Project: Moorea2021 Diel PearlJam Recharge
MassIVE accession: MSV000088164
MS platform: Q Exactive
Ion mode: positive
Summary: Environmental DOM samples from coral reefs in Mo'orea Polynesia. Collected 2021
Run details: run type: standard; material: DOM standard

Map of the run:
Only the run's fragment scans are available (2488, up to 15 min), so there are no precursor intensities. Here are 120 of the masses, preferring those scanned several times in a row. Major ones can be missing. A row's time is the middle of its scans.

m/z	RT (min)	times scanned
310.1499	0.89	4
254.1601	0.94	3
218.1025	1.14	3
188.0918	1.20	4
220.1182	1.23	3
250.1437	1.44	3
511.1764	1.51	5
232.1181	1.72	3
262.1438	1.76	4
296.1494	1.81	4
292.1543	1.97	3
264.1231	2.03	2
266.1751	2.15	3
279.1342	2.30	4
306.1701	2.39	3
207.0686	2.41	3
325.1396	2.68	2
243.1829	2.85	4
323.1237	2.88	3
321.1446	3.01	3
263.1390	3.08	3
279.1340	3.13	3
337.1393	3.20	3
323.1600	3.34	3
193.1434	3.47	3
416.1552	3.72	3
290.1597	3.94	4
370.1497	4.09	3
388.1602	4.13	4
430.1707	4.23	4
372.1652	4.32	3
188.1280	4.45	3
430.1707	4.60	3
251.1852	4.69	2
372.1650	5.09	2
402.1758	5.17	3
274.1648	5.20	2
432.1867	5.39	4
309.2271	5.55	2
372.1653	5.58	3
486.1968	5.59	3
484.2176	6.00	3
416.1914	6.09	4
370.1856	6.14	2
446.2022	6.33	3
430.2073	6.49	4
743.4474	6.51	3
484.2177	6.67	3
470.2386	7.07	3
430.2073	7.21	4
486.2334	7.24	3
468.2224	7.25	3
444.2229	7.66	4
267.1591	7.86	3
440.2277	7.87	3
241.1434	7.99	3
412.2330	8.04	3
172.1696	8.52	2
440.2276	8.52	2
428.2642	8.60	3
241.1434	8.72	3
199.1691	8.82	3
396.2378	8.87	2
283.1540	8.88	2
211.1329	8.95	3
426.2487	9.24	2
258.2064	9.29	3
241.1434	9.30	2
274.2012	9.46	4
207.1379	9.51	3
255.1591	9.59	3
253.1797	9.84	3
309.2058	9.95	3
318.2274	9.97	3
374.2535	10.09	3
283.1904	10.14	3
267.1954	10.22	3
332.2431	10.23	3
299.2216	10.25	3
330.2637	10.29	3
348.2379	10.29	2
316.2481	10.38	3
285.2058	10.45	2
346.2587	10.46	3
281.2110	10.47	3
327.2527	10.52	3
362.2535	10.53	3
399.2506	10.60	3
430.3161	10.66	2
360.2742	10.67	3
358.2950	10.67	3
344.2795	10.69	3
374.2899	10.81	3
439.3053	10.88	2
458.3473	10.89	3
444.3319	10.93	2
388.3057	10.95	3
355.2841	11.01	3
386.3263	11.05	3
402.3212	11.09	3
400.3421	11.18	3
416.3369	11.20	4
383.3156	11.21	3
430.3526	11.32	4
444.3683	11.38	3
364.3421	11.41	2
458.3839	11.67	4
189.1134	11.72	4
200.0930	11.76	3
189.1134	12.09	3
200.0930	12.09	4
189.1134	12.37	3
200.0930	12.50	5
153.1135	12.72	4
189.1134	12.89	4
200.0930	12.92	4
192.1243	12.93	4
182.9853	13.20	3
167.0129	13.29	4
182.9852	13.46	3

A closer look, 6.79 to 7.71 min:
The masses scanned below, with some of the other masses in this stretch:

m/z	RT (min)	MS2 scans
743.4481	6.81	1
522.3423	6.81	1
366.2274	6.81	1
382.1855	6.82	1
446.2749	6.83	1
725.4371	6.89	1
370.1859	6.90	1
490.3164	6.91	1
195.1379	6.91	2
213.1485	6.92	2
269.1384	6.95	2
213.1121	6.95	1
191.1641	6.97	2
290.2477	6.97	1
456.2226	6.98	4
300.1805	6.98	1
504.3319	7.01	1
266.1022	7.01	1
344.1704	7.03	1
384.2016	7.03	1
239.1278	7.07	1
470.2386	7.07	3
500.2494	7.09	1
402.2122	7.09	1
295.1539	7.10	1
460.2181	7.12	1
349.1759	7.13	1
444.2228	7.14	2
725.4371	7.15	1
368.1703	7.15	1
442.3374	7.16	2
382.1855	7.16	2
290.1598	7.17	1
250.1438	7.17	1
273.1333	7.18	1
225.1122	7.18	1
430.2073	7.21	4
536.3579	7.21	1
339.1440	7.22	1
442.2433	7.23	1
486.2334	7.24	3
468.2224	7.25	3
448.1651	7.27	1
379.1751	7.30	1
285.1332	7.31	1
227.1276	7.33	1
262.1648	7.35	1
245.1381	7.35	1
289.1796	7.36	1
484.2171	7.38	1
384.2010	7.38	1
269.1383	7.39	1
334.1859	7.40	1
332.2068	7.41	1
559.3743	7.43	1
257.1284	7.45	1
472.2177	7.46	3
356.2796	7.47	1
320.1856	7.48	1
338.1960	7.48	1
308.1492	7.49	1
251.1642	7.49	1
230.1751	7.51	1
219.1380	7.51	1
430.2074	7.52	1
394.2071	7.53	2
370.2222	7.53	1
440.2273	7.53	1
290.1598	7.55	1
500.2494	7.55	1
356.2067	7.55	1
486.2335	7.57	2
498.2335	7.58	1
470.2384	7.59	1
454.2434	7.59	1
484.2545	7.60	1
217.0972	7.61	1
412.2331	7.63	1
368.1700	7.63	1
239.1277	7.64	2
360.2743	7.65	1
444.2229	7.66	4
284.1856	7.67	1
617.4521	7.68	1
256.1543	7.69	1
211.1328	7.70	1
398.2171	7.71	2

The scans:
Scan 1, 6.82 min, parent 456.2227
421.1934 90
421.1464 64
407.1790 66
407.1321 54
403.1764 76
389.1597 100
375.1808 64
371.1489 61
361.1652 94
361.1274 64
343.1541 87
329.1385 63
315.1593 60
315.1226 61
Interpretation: Ion C22H34NO9+, likely [M+NH4]+ of C22H30O9; structure open. (p = 0.98).
Peaks: m/z 403.1764 C22H27O7+; m/z 389.1597 C21H25O7+; m/z 375.1808 C21H27O6+; m/z 371.1489 C21H23O6+; m/z 361.1652 C20H25O6+; m/z 361.1274 C19H21O7+; m/z 343.1541 C20H23O5+; m/z 329.1385 C19H21O5+; m/z 315.1593 C19H23O4+

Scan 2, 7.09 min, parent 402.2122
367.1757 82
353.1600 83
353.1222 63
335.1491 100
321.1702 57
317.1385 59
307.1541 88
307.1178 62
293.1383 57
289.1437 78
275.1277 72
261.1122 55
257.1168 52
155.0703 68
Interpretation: Ion C19H32NO8+, likely [M+NH4]+ of C19H28O8; structure open. (p = 0.95).
Peaks: m/z 367.1757 C19H27O7+; m/z 353.1600 C18H25O7+; m/z 335.1491 C18H23O6+; m/z 321.1702 C18H25O5+; m/z 317.1385 C18H21O5+; m/z 307.1541 C17H23O5+; m/z 307.1178 C16H19O6+; m/z 293.1383 C16H21O5+; m/z 289.1437 C17H21O4+; m/z 275.1277 C16H19O4+; m/z 257.1168 C16H17O3+; m/z 155.0703 C8H11O3+

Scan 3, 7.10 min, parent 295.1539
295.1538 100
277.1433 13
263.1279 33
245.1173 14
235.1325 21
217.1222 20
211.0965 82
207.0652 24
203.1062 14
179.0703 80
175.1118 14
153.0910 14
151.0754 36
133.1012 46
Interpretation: Ion C16H23O5+, likely [M+H]+ of C16H22O5; structure open. (p = 0.77).
Peaks: m/z 295.1538 C16H23O5+ precursor; m/z 277.1433 C16H21O4+; m/z 263.1279 C15H19O4+; m/z 245.1173 C15H17O3+; m/z 235.1325 C14H19O3+; m/z 217.1222 C14H17O2+; m/z 211.0965 C11H15O4+; m/z 207.0652 C11H11O4+; m/z 203.1062 C13H15O2+; m/z 179.0703 C10H11O3+; m/z 175.1118 C12H15O+; m/z 153.0910 C9H13O2+; m/z 151.0754 C9H11O2+; m/z 133.1012 C10H13+

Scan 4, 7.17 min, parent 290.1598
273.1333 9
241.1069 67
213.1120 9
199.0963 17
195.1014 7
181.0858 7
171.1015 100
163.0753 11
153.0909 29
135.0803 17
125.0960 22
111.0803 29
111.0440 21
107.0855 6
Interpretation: The ion is C13H24NO6+. (p = 1.00).
Peaks: m/z 273.1333 C13H21O6+; m/z 241.1069 C12H17O5+; m/z 213.1120 C11H17O4+; m/z 199.0963 C10H15O4+; m/z 195.1014 C11H15O3+; m/z 181.0858 C10H13O3+; m/z 171.1015 C9H15O3+; m/z 163.0753 C10H11O2+; m/z 153.0909 C9H13O2+; m/z 135.0803 C9H11O+; m/z 125.0960 C8H13O+; m/z 111.0803 C7H11O+; m/z 111.0440 C6H7O2+; m/z 107.0855 C8H11+

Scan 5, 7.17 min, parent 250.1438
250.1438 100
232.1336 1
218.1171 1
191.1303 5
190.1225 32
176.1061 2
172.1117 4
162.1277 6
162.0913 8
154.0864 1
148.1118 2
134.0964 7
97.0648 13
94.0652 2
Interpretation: The ion is C14H20NO3+. (p = 1.00).
Peaks: m/z 250.1438 C14H20NO3+ precursor; m/z 232.1336 C14H18NO2+; m/z 191.1303 C12H17NO+•; m/z 190.1225 C12H16NO+; m/z 176.1061 C11H14NO+; m/z 172.1117 C12H14N+; m/z 162.1277 C11H16N+; m/z 162.0913 C10H12NO+; m/z 148.1118 C10H14N+; m/z 134.0964 C9H12N+; m/z 97.0648 C6H9O+; m/z 94.0652 C6H8N+

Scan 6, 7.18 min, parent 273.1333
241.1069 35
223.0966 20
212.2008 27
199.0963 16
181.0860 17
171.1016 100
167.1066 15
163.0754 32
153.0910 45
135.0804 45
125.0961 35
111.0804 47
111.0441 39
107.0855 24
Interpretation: Ion C13H21O6+, likely [M+H]+ of C13H20O6; structure open. (p = 0.93).
Peaks: m/z 241.1069 C12H17O5+; m/z 223.0966 C12H15O4+; m/z 199.0963 C10H15O4+; m/z 181.0860 C10H13O3+; m/z 171.1016 C9H15O3+; m/z 167.1066 C10H15O2+; m/z 163.0754 C10H11O2+; m/z 153.0910 C9H13O2+; m/z 135.0804 C9H11O+; m/z 125.0961 C8H13O+; m/z 111.0804 C7H11O+; m/z 111.0441 C6H7O2+; m/z 107.0855 C8H11+

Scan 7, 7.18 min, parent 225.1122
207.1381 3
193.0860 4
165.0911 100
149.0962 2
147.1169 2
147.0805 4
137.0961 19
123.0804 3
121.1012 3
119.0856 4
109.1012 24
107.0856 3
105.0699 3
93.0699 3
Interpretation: The ion is C12H17O4+. (p = 1.00).
Peaks: m/z 193.0860 C11H13O3+; m/z 165.0911 C10H13O2+; m/z 137.0961 C9H13O+; m/z 119.0856 C9H11+; m/z 109.1012 C8H13+

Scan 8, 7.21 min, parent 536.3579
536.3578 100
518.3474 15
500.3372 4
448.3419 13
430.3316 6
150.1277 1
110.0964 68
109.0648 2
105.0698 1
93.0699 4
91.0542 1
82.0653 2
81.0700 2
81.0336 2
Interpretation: The ion is C30H50NO7+. (p = 0.99).
Peaks: m/z 536.3578 C30H50NO7+ precursor; m/z 518.3474 C30H48NO6+; m/z 500.3372 C30H46NO5+; m/z 448.3419 C27H46NO4+; m/z 430.3316 C27H44NO3+; m/z 110.0964 C7H12N+; m/z 93.0699 C7H9+

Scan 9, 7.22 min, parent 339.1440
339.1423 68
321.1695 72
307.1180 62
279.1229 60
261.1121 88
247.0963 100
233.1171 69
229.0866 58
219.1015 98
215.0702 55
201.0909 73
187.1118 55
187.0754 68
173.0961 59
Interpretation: Ion C17H23O7+, likely [M+H]+ of C17H22O7; structure open. (p = 0.87).
Peaks: m/z 339.1423 C17H23O7+ precursor; m/z 307.1180 C16H19O6+; m/z 279.1229 C15H19O5+; m/z 261.1121 C15H17O4+; m/z 247.0963 C14H15O4+; m/z 233.1171 C14H17O3+; m/z 229.0866 C14H13O3+; m/z 219.1015 C13H15O3+; m/z 201.0909 C13H13O2+; m/z 187.1118 C13H15O+; m/z 187.0754 C12H11O2+; m/z 173.0961 C12H13O+

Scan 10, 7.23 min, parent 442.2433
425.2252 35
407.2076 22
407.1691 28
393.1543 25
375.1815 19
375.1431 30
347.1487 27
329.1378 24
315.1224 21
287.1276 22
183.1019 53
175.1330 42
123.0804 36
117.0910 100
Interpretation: Ion C22H36NO8+, likely [M+NH4]+ of C22H32O8; structure open. (p = 0.95).
Peaks: m/z 407.2076 C22H31O7+; m/z 347.1487 C19H23O6+; m/z 329.1378 C19H21O5+; m/z 183.1019 C10H15O3+; m/z 175.1330 C9H19O3+; m/z 123.0804 C8H11O+; m/z 117.0910 C6H13O2+

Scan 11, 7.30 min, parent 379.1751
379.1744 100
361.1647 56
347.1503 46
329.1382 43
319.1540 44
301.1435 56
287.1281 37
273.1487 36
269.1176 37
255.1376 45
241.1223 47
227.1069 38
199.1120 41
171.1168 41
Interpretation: The ion is C20H27O7+. (p = 1.00).
Peaks: m/z 379.1744 C20H27O7+ precursor; m/z 361.1647 C20H25O6+; m/z 329.1382 C19H21O5+; m/z 319.1540 C18H23O5+; m/z 301.1435 C18H21O4+; m/z 287.1281 C17H19O4+; m/z 273.1487 C17H21O3+; m/z 269.1176 C17H17O3+; m/z 255.1376 C17H19O2+; m/z 241.1223 C16H17O2+; m/z 227.1069 C15H15O2+; m/z 199.1120 C14H15O+; m/z 171.1168 C13H15+

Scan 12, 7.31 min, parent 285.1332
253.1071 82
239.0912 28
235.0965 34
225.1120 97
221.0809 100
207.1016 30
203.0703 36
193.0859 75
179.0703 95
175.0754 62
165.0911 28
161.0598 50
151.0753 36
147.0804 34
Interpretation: Ion C14H21O6+, likely [M+H]+ of C14H20O6; structure open. (p = 0.98).
Peaks: m/z 253.1071 C13H17O5+; m/z 239.0912 C12H15O5+; m/z 235.0965 C13H15O4+; m/z 225.1120 C12H17O4+; m/z 221.0809 C12H13O4+; m/z 207.1016 C12H15O3+; m/z 203.0703 C12H11O3+; m/z 193.0859 C11H13O3+; m/z 179.0703 C10H11O3+; m/z 175.0754 C11H11O2+; m/z 165.0911 C10H13O2+; m/z 151.0753 C9H11O2+; m/z 147.0804 C10H11O+

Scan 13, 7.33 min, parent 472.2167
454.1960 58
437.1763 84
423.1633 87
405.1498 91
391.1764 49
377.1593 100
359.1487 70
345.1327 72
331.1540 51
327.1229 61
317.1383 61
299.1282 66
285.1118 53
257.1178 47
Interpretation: The ion is C22H34NO10+. (p = 0.99).
Peaks: m/z 391.1764 C21H27O7+; m/z 377.1593 C20H25O7+; m/z 359.1487 C20H23O6+; m/z 345.1327 C19H21O6+; m/z 331.1540 C19H23O5+; m/z 327.1229 C19H19O5+; m/z 257.1178 C16H17O3+

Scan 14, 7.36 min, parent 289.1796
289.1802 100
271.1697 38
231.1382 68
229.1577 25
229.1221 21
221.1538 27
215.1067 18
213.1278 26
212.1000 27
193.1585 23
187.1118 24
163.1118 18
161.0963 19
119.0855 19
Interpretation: The ion is C18H25O3+. (p = 0.98).
Peaks: m/z 289.1802 C18H25O3+ precursor; m/z 271.1697 C18H23O2+; m/z 231.1382 C15H19O2+; m/z 229.1221 C15H17O2+; m/z 221.1538 C14H21O2+; m/z 215.1067 C14H15O2+; m/z 213.1278 C15H17O+; m/z 193.1585 C13H21O+; m/z 187.1118 C13H15O+; m/z 163.1118 C11H15O+; m/z 161.0963 C11H13O+; m/z 119.0855 C9H11+

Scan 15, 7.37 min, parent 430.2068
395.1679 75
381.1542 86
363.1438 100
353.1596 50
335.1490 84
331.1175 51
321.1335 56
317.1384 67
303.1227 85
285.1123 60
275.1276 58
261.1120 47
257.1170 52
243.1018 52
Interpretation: Ion C20H32NO9+, likely [M+NH4]+ of C20H28O9; structure open. (p = 0.95).
Peaks: m/z 381.1542 C19H25O8+; m/z 363.1438 C19H23O7+; m/z 353.1596 C18H25O7+; m/z 335.1490 C18H23O6+; m/z 331.1175 C18H19O6+; m/z 321.1335 C17H21O6+; m/z 317.1384 C18H21O5+; m/z 303.1227 C17H19O5+; m/z 285.1123 C17H17O4+

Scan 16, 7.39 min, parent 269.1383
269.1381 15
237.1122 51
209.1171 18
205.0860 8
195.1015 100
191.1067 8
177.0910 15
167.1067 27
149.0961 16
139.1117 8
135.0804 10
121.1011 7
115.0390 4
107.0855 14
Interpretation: Level 3: related to the [M+H]+ ion of Methyl jasmonate, CCC=CCC1C(=O)CCC1CC(=O)OC, with +CO2 (+43.9898 Da). Ion C14H21O5+, neutral C14H20O5. The formula is firmer than the structure.
Peaks: m/z 269.1381 C14H21O5+ precursor; m/z 237.1122 C13H17O4+; m/z 209.1171 C12H17O3+; m/z 195.1015 C11H15O3+; m/z 191.1067 C12H15O2+; m/z 177.0910 C11H13O2+; m/z 167.1067 C10H15O2+; m/z 149.0961 C10H13O+; m/z 121.1011 C9H13+; m/z 107.0855 C8H11+

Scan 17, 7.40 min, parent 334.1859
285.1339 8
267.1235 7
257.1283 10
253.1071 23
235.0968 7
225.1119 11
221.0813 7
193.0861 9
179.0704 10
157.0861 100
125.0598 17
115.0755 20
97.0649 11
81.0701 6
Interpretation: Ion C15H28NO7+, likely [M+NH4]+ of C15H24O7; structure open. (p = 0.97).
Peaks: m/z 285.1339 C14H21O6+; m/z 267.1235 C14H19O5+; m/z 253.1071 C13H17O5+; m/z 235.0968 C13H15O4+; m/z 225.1119 C12H17O4+; m/z 221.0813 C12H13O4+; m/z 179.0704 C10H11O3+; m/z 157.0861 C8H13O3+; m/z 125.0598 C7H9O2+; m/z 115.0755 C6H11O2+; m/z 97.0649 C6H9O+; m/z 81.0701 C6H9+

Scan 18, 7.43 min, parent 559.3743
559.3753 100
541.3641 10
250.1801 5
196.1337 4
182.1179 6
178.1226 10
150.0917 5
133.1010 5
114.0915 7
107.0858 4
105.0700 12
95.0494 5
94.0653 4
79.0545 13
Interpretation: The ion is C32H51N2O6+. (p = 0.99).
Peaks: m/z 559.3753 C32H51N2O6+ precursor; m/z 541.3641 C32H49N2O5+; m/z 250.1801 C15H24NO2+; m/z 196.1337 C11H18NO2+; m/z 182.1179 C10H16NO2+; m/z 178.1226 C11H16NO+; m/z 150.0917 C9H12NO+; m/z 133.1010 C10H13+; m/z 114.0915 C6H12NO+; m/z 107.0858 C8H11+; m/z 105.0700 C8H9+; m/z 95.0494 C6H7O+; m/z 94.0653 C6H8N+; m/z 79.0545 C6H7+

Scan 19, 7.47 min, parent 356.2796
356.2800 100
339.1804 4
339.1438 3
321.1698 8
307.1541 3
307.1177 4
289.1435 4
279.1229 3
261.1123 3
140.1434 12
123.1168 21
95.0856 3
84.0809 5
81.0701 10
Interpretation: Best ion formula, uncertain: C20H38NO4+. The call may need more than this one scan.

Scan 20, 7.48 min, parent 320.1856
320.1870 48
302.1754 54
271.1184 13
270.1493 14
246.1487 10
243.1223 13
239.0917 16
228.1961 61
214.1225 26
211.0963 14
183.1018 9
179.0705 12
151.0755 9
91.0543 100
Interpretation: The ion is C18H26NO4+. (p = 0.96).
Peaks: m/z 320.1870 C18H26NO4+ precursor; m/z 302.1754 C18H24NO3+; m/z 270.1493 C17H20NO2+; m/z 246.1487 C15H20NO2+; m/z 214.1225 C14H16NO+; m/z 211.0963 C11H15O4+; m/z 183.1018 C10H15O3+; m/z 179.0705 C10H11O3+; m/z 151.0755 C9H11O2+; m/z 91.0543 C7H7+

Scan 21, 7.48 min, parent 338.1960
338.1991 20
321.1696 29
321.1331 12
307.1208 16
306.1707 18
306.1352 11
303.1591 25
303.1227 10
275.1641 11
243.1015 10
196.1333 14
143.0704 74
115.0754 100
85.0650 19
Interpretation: The ion is C18H28NO5+. (p = 0.99).
Peaks: m/z 338.1991 C18H28NO5+ precursor; m/z 321.1696 C18H25O5+; m/z 306.1707 C17H24NO4+; m/z 303.1591 C18H23O4+; m/z 275.1641 C17H23O3+; m/z 243.1015 C15H15O3+; m/z 196.1333 C11H18NO2+; m/z 143.0704 C7H11O3+; m/z 115.0754 C6H11O2+; m/z 85.0650 C5H9O+

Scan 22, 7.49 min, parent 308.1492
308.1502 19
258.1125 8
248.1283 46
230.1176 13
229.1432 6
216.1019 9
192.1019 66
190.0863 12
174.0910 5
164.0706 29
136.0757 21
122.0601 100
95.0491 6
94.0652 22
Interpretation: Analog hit: a known compound | COC(Cc1ccc(NC(C)=O)cc1)C(=O)O | [M+H]+ | delta +70.0419 | +C4H6O. Likely C16H21NO5, observed as [M+H]+. The scaffold is a hypothesis.
Peaks: m/z 308.1502 C16H22NO5+ precursor; m/z 258.1125 C15H16NO3+; m/z 248.1283 C14H18NO3+; m/z 230.1176 C14H16NO2+; m/z 216.1019 C13H14NO2+; m/z 192.1019 C11H14NO2+; m/z 164.0706 C9H10NO2+; m/z 136.0757 C8H10NO+; m/z 122.0601 C7H8NO+; m/z 95.0491 C6H7O+; m/z 94.0652 C6H8N+

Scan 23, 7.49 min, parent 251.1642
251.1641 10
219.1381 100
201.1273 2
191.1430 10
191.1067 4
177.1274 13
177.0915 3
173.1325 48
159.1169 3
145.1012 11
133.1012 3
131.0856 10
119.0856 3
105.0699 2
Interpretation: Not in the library, but it fragments like Methyl jasmonate (CCC=CCC1C(=O)CCC1CC(=O)OC) offset by +26.0157 = +C2H2. Likely C15H22O3, observed as [M+H]+. Suggests C2H2 more (two carbons and a double bond). The link is tentative.
Peaks: m/z 251.1641 C15H23O3+ precursor; m/z 219.1381 C14H19O2+; m/z 201.1273 C14H17O+; m/z 191.1430 C13H19O+; m/z 191.1067 C12H15O2+; m/z 177.1274 C12H17O+; m/z 177.0915 C11H13O2+; m/z 173.1325 C13H17+; m/z 159.1169 C12H15+; m/z 145.1012 C11H13+; m/z 133.1012 C10H13+; m/z 131.0856 C10H11+; m/z 119.0856 C9H11+; m/z 105.0699 C8H9+

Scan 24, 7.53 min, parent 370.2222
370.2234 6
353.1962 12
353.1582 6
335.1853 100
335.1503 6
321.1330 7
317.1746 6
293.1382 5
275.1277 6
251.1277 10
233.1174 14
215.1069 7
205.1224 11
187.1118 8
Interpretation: Ion C19H32NO6+, likely [M+NH4]+ of C19H28O6; structure open. (p = 0.98).
Peaks: m/z 370.2234 C19H32NO6+ precursor; m/z 353.1962 C19H29O6+; m/z 335.1853 C19H27O5+; m/z 317.1746 C19H25O4+; m/z 293.1382 C16H21O5+; m/z 275.1277 C16H19O4+; m/z 251.1277 C14H19O4+; m/z 205.1224 C13H17O2+; m/z 187.1118 C13H15O+

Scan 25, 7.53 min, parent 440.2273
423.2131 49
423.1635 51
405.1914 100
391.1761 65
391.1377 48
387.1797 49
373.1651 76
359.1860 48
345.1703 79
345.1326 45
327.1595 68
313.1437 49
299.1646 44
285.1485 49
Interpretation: Ion C22H34NO8+, likely [M+NH4]+ of C22H30O8; structure open. (p = 0.95).
Peaks: m/z 405.1914 C22H29O7+; m/z 391.1761 C21H27O7+; m/z 387.1797 C22H27O6+; m/z 373.1651 C21H25O6+; m/z 359.1860 C21H27O5+; m/z 345.1703 C20H25O5+; m/z 345.1326 C19H21O6+; m/z 327.1595 C20H23O4+; m/z 313.1437 C19H21O4+; m/z 299.1646 C19H23O3+

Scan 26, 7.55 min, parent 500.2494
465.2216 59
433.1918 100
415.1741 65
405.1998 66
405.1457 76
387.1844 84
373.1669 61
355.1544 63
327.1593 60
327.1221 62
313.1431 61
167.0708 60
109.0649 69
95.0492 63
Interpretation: The ion is C24H38NO10+. (p = 0.99).
Peaks: m/z 415.1741 C23H27O7+; m/z 405.1998 C18H31NO9+•; m/z 355.1544 C21H23O5+; m/z 167.0708 C9H11O3+; m/z 109.0649 C7H9O+; m/z 95.0492 C6H7O+

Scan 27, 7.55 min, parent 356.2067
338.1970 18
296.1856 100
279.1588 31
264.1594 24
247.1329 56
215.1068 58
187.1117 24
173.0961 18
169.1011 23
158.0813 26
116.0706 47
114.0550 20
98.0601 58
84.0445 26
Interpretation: The ion is C18H30NO6+. (p = 0.98).
Peaks: m/z 338.1970 C18H28NO5+; m/z 296.1856 C16H26NO4+; m/z 279.1588 C16H23O4+; m/z 264.1594 C15H22NO3+; m/z 247.1329 C15H19O3+; m/z 187.1117 C13H15O+; m/z 173.0961 C12H13O+; m/z 169.1011 C13H13+; m/z 158.0813 C7H12NO3+; m/z 116.0706 C5H10NO2+; m/z 114.0550 C5H8NO2+; m/z 98.0601 C5H8NO+; m/z 84.0445 C4H6NO+

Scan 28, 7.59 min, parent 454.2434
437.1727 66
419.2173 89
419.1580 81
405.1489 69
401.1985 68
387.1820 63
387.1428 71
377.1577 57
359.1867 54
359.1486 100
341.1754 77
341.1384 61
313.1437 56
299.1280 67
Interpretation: Ion C23H36NO8+, likely [M+NH4]+ of C23H32O8; structure open.

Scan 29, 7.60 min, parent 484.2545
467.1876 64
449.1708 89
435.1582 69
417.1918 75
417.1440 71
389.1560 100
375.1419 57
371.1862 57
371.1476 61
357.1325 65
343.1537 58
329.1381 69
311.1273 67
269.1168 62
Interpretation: The ion is C24H38NO9+.

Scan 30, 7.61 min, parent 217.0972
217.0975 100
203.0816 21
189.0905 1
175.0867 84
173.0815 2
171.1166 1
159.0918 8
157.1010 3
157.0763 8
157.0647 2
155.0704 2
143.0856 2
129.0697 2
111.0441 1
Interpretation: The ion is C12H13N2O2+. (p = 1.00). Likely class: Diazanaphthalenes.
Peaks: m/z 217.0975 C12H13N2O2+ precursor; m/z 203.0816 C11H11N2O2+; m/z 175.0867 C10H11N2O+; m/z 159.0918 C10H11N2+; m/z 157.0763 C10H9N2+

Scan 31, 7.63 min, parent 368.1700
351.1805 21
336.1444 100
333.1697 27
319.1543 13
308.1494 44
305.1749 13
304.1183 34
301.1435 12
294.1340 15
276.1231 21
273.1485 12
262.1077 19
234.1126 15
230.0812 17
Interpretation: Ion C18H26NO7+, likely [M+H]+ of C18H25NO7; structure open. (p = 0.86).
Peaks: m/z 336.1444 C17H22NO6+; m/z 308.1494 C16H22NO5+; m/z 304.1183 C16H18NO5+; m/z 294.1340 C15H20NO5+; m/z 276.1231 C15H18NO4+; m/z 273.1485 C17H21O3+; m/z 262.1077 C14H16NO4+; m/z 234.1126 C13H16NO3+

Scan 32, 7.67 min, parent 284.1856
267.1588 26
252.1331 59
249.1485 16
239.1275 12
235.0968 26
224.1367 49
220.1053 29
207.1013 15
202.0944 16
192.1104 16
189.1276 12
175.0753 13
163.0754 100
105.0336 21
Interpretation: Ion C15H26NO4+, likely [M+NH4]+ of C15H22O4; structure open.

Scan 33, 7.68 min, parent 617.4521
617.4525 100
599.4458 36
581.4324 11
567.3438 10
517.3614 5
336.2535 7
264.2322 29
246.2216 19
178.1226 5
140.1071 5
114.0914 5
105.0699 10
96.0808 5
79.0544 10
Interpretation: Ion C36H61N2O6+, likely [M+H]+ of C36H60N2O6; structure open. (p = 0.83). Likely class: Prenol lipids.
Peaks: m/z 617.4525 C36H61N2O6+ precursor; m/z 581.4324 C36H57N2O4+; m/z 336.2535 C20H34NO3+; m/z 264.2322 C17H30NO+; m/z 246.2216 C17H28N+; m/z 178.1226 C11H16NO+; m/z 140.1071 C8H14NO+; m/z 114.0914 C6H12NO+; m/z 105.0699 C8H9+; m/z 96.0808 C6H10N+; m/z 79.0544 C6H7+

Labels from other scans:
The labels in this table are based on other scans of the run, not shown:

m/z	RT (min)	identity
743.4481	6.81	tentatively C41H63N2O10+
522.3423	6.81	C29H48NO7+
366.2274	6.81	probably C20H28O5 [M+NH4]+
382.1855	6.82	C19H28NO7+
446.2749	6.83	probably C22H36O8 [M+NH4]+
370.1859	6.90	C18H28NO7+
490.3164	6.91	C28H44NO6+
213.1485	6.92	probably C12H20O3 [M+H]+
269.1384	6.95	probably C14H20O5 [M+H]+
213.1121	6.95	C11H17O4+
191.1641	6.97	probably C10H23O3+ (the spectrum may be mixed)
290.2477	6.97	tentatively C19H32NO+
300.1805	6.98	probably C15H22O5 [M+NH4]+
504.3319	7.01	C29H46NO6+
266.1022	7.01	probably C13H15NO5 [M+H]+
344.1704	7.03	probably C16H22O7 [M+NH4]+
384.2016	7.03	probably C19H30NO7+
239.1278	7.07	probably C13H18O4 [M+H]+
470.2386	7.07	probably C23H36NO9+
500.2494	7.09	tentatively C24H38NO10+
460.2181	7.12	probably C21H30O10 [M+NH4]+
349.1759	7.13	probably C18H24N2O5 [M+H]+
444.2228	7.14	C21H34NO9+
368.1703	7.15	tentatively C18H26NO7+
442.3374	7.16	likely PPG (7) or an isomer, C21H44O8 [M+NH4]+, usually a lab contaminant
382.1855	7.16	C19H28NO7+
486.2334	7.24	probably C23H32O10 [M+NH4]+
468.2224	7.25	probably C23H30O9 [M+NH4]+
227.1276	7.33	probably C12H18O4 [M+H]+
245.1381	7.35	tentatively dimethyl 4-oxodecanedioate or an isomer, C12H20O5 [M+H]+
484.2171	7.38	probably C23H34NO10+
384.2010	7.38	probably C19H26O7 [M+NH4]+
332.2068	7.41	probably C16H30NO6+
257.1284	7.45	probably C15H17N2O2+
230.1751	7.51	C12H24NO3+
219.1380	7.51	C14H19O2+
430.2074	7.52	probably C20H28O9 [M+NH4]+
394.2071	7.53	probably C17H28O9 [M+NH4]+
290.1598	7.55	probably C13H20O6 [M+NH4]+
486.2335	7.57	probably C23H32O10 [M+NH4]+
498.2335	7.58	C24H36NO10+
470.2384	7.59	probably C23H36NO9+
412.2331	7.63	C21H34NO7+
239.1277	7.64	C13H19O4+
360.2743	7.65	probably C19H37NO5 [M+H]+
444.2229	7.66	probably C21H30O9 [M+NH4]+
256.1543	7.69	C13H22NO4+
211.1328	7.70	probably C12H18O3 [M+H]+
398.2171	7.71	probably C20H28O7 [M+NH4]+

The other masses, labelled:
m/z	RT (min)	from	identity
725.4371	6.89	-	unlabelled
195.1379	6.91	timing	probably [M+H-H2O]+ of the molecule that gives 213.1485 (C12H20O3)
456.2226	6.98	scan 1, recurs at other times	probably C22H30O9 [M+NH4]+ (perhaps background, or a peak's tail)
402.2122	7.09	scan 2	probably C19H28O8 [M+NH4]+
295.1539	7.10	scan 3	probably C16H22O5 [M+H]+
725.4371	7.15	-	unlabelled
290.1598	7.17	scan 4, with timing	probably [M+NH4]+ of the molecule that gives 273.1333 (C13H20O6)
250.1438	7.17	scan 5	C14H20NO3+
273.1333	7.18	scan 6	probably C13H20O6 [M+H]+
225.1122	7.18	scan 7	C12H17O4+
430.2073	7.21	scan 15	probably C20H28O9 [M+NH4]+
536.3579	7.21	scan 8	C30H50NO7+
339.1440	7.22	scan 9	probably C17H22O7 [M+H]+
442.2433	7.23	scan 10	probably C22H32O8 [M+NH4]+
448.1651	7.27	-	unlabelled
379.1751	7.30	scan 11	C20H27O7+
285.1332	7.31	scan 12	probably C14H20O6 [M+H]+
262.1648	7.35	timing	probably [M+NH4]+ of the molecule that gives 245.1381 (tentatively dimethyl 4-oxodecanedioate or an isomer)
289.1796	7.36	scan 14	C18H25O3+
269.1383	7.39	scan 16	probably C14H20O5 [M+H]+
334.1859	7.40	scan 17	probably C15H24O7 [M+NH4]+
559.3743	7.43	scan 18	C32H51N2O6+
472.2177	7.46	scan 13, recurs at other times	C22H34NO10+ (perhaps background, or a peak's tail)
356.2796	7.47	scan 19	tentatively C20H38NO4+
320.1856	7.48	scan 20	C18H26NO4+
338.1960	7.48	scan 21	C18H28NO5+
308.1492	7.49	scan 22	probably C16H21NO5 [M+H]+
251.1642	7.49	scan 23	probably C15H22O3 [M+H]+
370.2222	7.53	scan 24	probably C19H28O6 [M+NH4]+
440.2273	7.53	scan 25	probably C22H30O8 [M+NH4]+
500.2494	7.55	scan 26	C24H38NO10+
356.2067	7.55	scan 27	C18H30NO6+
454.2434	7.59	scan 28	probably C23H32O8 [M+NH4]+
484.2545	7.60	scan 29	probably C24H38NO9+
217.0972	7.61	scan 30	C12H13N2O2+
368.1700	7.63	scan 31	probably C18H25NO7 [M+H]+
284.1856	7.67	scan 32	probably C15H22O4 [M+NH4]+
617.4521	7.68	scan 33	probably C36H60N2O6 [M+H]+

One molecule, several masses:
- At 6.92 min, 2 masses probably come from one molecule, C12H20O3: 213.1485 [M+H]+ and 195.1379 [M+H-H2O]+.
- At 7.18 min, 2 masses probably come from one molecule, C13H20O6: 273.1333 [M+H]+ and 290.1598 [M+NH4]+.
- At 7.35 min, 2 masses probably come from one molecule, tentatively dimethyl 4-oxodecanedioate or an isomer (C12H20O5): 245.1381 [M+H]+ and 262.1648 [M+NH4]+.